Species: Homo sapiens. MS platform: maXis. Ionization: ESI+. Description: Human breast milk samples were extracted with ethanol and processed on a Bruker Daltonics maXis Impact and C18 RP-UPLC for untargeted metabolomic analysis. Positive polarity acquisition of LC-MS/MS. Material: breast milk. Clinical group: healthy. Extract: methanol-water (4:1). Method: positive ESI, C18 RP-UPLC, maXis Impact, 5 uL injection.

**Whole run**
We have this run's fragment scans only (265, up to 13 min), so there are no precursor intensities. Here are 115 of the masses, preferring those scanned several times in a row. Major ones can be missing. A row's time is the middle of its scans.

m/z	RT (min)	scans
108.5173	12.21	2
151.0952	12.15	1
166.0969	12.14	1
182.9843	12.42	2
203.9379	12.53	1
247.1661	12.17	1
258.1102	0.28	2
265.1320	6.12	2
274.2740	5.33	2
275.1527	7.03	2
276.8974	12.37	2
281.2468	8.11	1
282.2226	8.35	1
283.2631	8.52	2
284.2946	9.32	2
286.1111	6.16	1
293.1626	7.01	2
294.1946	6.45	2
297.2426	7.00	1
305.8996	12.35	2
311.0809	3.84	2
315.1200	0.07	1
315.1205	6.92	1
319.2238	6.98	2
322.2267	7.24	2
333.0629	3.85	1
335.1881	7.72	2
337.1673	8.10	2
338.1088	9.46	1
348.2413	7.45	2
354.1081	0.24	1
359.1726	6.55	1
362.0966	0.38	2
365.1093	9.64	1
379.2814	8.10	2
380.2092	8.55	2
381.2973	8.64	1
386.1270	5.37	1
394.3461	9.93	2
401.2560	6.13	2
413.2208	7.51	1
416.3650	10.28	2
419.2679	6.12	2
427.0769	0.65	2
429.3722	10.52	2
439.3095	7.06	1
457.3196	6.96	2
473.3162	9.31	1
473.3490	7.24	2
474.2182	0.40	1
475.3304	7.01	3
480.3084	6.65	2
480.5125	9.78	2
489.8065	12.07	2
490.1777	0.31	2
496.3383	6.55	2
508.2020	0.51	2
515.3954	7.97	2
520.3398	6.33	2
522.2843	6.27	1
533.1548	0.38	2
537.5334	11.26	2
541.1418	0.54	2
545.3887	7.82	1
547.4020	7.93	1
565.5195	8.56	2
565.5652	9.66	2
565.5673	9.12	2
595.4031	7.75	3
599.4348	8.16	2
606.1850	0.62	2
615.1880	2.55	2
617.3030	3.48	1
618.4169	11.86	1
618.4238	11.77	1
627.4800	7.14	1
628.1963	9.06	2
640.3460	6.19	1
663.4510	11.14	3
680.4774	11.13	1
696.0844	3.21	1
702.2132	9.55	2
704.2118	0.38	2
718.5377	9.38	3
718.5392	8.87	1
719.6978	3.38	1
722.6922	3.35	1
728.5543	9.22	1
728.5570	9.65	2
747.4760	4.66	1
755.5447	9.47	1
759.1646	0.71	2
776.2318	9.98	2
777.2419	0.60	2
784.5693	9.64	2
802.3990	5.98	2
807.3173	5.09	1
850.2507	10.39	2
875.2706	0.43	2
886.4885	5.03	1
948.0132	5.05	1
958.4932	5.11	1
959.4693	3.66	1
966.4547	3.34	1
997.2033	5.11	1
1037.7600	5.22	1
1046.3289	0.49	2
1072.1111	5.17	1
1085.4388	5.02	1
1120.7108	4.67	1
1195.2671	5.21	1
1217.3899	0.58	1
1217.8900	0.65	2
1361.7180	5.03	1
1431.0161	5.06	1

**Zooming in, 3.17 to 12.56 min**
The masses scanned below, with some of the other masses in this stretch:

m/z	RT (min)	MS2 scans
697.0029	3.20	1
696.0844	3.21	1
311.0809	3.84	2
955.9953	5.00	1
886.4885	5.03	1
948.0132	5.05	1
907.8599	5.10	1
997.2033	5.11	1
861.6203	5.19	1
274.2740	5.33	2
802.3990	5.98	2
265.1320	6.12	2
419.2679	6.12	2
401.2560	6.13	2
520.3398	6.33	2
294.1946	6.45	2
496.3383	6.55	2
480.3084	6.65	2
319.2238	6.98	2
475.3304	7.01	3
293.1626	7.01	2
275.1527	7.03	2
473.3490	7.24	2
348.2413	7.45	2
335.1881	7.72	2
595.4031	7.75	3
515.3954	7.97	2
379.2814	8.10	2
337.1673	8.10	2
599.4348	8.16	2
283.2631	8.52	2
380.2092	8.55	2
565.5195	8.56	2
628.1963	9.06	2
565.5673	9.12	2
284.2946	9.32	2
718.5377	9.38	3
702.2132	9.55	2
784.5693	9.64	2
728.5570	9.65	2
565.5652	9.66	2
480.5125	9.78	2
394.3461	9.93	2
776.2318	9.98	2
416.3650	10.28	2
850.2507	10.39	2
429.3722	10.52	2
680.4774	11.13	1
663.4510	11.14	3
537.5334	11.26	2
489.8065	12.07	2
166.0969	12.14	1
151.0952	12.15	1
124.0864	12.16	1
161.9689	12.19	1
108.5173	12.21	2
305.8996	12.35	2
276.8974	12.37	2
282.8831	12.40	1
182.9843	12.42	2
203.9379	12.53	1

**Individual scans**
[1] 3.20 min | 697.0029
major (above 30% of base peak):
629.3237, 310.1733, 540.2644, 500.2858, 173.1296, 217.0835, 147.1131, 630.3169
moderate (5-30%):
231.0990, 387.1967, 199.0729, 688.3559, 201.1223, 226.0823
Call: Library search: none. No confident formula. Small ions: 147.1131 C6H15N2O2+.

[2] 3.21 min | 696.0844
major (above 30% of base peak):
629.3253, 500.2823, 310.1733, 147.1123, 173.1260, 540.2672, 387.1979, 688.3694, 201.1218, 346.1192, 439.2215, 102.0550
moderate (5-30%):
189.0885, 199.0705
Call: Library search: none. No confident formula. Small ions: 147.1123 C6H15N2O2+, 102.0550 C4H8NO2+.

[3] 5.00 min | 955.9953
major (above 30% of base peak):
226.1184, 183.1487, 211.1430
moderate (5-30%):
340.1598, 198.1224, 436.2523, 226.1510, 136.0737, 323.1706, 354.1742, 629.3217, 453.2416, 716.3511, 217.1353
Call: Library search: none. No confident formula.

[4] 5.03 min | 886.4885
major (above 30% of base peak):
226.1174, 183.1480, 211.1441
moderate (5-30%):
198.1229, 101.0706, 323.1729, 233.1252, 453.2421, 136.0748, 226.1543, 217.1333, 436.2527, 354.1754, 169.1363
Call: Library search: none. No confident formula. Small ions: 101.0706 C4H9N2O+.

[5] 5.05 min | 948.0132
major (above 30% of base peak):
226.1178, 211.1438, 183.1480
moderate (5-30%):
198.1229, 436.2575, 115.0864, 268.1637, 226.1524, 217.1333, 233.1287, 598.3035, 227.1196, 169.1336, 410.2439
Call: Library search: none. No confident formula. Small ions: 169.1336 C9H17N2O+, 115.0864 C5H11N2O+.

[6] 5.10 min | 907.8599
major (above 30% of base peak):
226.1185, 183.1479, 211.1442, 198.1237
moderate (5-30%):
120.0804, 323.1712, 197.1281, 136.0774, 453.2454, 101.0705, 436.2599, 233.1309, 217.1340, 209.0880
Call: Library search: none. No confident formula. Small ions: 120.0804 C8H10N+, 101.0705 C4H9N2O+. Often a marker: 120.0804 (phenylalanine immonium); isomers are possible.

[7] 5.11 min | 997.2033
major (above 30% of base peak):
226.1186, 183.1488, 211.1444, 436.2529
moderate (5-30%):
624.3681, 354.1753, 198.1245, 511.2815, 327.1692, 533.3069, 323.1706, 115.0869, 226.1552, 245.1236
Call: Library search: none. No confident formula. Small ions: 115.0869 C5H11N2O+.

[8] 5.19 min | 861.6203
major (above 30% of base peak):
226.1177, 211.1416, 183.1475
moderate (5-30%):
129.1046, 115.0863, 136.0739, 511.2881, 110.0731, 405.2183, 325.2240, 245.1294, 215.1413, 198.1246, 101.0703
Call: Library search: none. No confident formula. Small ions: 115.0863 C5H11N2O+, 101.0703 C4H9N2O+.

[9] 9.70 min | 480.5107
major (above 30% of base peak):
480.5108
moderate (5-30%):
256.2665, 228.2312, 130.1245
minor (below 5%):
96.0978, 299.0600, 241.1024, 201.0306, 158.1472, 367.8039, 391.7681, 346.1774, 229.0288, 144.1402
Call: Ion formula probably C32H66NO+. This scan alone may not settle the call.

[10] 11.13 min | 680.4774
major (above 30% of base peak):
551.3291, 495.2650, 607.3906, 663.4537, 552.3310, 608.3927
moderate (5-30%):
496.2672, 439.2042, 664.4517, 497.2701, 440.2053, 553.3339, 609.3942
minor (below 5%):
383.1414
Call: Likely Tris(2,4-di-tert-butylphenyl)phosphate, CC(C)(C)c1ccc(OP(=O)(Oc2ccc(C(C)(C)C)cc2C(C)(C)C)Oc2ccc(C(C)(C)C)cc2C(C)(C)C)c(C(C)(C)C)c1 (C42H63O4P, [M+NH4]+).
Ranked candidates for C42H63O4P [M+NH4]+:
- Tris(2,4-di-tert-butylphenyl)phosphate, CC(C)(C)c1ccc(OP(=O)(Oc2ccc(C(C)(C)C)cc2C(C)(C)C)Oc2ccc(C(C)(C)C)cc2C(C)(C)C)c(C(C)(C)C)c1 (0.84)
- other (0.16)
Fragment ions:
- 439.2042 C26H32O4P+
- 495.2650 C30H40O4P+
- 551.3291 C34H48O4P+
- 607.3906 C38H56O4P+ loss of C4H11N
- 663.4537 C42H64O4P+ loss of NH3
- 664.4517 C41H63NO4P+ loss of CH4

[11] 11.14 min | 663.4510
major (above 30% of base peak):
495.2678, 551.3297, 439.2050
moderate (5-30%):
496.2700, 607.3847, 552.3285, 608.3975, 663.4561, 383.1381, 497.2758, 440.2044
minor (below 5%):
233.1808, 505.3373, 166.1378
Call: Comes out with scan 10, and the two masses fit one molecule, C42H63O4P, as [M+NH4]+ there and [M+H]+ here. Likely Tris(2,4-di-tert-butylphenyl)phosphate, CC(C)(C)c1ccc(OP(=O)(Oc2ccc(C(C)(C)C)cc2C(C)(C)C)Oc2ccc(C(C)(C)C)cc2C(C)(C)C)c(C(C)(C)C)c1 (C42H63O4P, [M+H]+).
Ranked candidates for C42H63O4P [M+H]+:
- Tris(2,4-di-tert-butylphenyl)phosphate, CC(C)(C)c1ccc(OP(=O)(Oc2ccc(C(C)(C)C)cc2C(C)(C)C)Oc2ccc(C(C)(C)C)cc2C(C)(C)C)c(C(C)(C)C)c1 (0.82)
- other (0.18)
Fragment ions:
- 439.2050 C26H32O4P+
- 495.2678 C30H40O4P+
- 551.3297 C34H48O4P+
- 663.4561 C42H64O4P+ precursor

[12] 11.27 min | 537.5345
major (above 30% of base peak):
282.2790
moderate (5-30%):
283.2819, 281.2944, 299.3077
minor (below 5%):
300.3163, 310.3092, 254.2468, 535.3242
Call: [M+H]+ of C34H68N2O2; a weak lead is N-[2-(hexadecanoylamino)ethyl]hexadecanamide, CCCCCCCCCCCCCCCC(=O)NCCNC(=O)CCCCCCCCCCCCCCC or something close to it.
Fragment ions:
- 281.2944 C18H37N2+
- 282.2790 C18H36NO+

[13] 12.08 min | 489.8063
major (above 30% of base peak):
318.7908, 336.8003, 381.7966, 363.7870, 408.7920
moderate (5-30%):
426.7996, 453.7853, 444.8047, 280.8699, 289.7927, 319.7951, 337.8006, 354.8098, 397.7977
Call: Likely inorganic or metal-containing ion.

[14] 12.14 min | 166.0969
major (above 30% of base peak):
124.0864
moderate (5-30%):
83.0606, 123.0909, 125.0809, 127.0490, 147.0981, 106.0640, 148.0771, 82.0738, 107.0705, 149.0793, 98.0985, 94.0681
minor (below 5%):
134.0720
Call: C8H12N3O+; most likely C8H11N3O as [M+H]+. No structure assigned. This scan alone may not settle the call.
Ranked candidates for C8H11N3O [M+H]+:
- N-(4,6-dimethylpyrimidin-2-yl)acetamide, CC(=O)Nc1nc(C)cc(C)n1 (0.12)
- other (0.88)
Fragment ions:
- 83.0606 C4H7N2+ loss of C4H5NO
- 123.0909 C7H11N2+ loss of HNCO
- 124.0864 C6H10N3+ loss of C2H2O
- 134.0720 C7H8N3+ loss of CH4O

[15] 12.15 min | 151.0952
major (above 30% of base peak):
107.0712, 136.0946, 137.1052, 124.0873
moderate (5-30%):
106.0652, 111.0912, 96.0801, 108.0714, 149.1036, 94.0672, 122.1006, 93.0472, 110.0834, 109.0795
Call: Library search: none. No confident formula. Small ions: 96.0801 C6H10N+.

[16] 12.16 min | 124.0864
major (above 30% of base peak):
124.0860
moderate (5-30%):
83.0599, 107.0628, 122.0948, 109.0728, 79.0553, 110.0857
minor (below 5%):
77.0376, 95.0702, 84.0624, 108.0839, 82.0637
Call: The ion is C6H10N3+.

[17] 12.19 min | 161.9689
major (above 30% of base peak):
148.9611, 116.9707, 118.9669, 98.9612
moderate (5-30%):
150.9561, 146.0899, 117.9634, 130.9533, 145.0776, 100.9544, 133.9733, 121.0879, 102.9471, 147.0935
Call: Likely inorganic or metal-containing ion.

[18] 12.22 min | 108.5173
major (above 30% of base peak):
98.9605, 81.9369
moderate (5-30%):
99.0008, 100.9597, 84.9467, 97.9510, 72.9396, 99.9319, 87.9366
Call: Likely inorganic or metal-containing ion.

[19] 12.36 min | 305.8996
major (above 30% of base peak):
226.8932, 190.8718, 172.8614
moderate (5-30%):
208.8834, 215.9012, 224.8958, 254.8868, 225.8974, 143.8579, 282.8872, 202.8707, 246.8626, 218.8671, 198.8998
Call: Likely inorganic or metal-containing ion.

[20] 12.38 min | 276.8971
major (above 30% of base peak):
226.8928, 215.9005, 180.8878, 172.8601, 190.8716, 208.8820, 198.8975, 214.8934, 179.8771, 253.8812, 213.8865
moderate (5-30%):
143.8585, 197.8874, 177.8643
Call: Likely inorganic or metal-containing ion.

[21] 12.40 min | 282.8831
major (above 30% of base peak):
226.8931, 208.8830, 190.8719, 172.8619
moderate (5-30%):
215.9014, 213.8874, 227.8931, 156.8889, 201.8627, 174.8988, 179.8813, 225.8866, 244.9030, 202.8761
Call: Likely inorganic or metal-containing ion.

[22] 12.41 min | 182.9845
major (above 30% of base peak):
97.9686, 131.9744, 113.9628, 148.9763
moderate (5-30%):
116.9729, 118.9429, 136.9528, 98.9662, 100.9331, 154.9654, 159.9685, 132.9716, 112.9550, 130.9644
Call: Likely inorganic or metal-containing ion.

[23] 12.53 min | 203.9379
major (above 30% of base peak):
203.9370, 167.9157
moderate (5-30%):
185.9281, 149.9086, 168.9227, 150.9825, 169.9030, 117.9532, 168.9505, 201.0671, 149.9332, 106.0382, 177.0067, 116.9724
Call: Likely inorganic or metal-containing ion.

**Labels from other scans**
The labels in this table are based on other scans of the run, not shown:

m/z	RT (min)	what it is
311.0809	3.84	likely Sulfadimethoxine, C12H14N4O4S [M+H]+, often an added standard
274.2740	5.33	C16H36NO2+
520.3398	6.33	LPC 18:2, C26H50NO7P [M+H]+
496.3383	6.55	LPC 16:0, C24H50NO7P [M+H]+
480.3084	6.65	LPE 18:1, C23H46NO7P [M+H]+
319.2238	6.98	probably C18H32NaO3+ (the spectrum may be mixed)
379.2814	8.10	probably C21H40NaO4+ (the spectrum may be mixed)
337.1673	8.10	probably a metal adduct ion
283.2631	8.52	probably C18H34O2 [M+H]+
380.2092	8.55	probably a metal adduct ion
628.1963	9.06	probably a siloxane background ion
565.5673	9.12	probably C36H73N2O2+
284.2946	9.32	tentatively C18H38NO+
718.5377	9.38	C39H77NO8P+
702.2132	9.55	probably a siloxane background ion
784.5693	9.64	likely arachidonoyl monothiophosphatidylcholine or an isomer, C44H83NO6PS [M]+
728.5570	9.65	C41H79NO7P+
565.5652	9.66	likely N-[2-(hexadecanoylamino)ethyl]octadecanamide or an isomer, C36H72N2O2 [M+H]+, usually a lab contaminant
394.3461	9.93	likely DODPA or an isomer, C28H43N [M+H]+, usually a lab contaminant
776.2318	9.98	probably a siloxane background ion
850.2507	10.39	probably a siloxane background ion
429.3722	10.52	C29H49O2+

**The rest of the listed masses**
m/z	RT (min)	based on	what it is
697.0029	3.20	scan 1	unknown
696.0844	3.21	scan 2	unknown
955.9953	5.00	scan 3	unknown
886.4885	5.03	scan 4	unknown
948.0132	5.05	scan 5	unknown
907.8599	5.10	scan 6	unknown
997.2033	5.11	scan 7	unknown
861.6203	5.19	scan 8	unknown
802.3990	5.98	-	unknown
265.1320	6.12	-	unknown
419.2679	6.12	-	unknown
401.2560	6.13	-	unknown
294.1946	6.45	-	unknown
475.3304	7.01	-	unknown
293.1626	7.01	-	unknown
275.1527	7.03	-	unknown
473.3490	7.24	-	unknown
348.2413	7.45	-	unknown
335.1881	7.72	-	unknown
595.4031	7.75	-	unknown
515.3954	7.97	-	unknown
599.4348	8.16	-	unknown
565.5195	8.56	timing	probably [2M+H]+ of the molecule that gives 283.2631 (C18H34O2)
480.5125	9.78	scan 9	tentatively C32H66NO+
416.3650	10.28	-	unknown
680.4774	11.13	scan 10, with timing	probably [M+NH4]+ of the molecule that gives 663.4510 (likely Tris(2,4-di-tert-butylphenyl)phosphate), usually a lab contaminant
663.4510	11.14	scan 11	likely Tris(2,4-di-tert-butylphenyl)phosphate, C42H63O4P [M+H]+, usually a lab contaminant
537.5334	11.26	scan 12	tentatively N-[2-(hexadecanoylamino)ethyl]hexadecanamide or an isomer, C34H68N2O2 [M+H]+, usually a lab contaminant
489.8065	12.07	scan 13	probably an inorganic or metal-containing ion
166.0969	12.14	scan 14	probably C8H11N3O [M+H]+
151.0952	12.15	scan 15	unknown
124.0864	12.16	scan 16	probably C6H10N3+
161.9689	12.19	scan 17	probably an inorganic or metal-containing ion
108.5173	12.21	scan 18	probably an inorganic or metal-containing ion
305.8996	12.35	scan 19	probably an inorganic or metal-containing ion
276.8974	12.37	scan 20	probably an inorganic or metal-containing ion
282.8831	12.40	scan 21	probably an inorganic or metal-containing ion
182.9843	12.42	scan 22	probably an inorganic or metal-containing ion
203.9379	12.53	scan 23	probably an inorganic or metal-containing ion

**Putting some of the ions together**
- At 8.52 min, 2 masses probably come from one molecule, C18H34O2: 283.2631 [M+H]+ and 565.5195 [2M+H]+.
- At 11.14 min, 2 masses probably come from one molecule, likely Tris(2,4-di-tert-butylphenyl)phosphate (C42H63O4P), usually a lab contaminant: 663.4510 [M+H]+ and 680.4774 [M+NH4]+.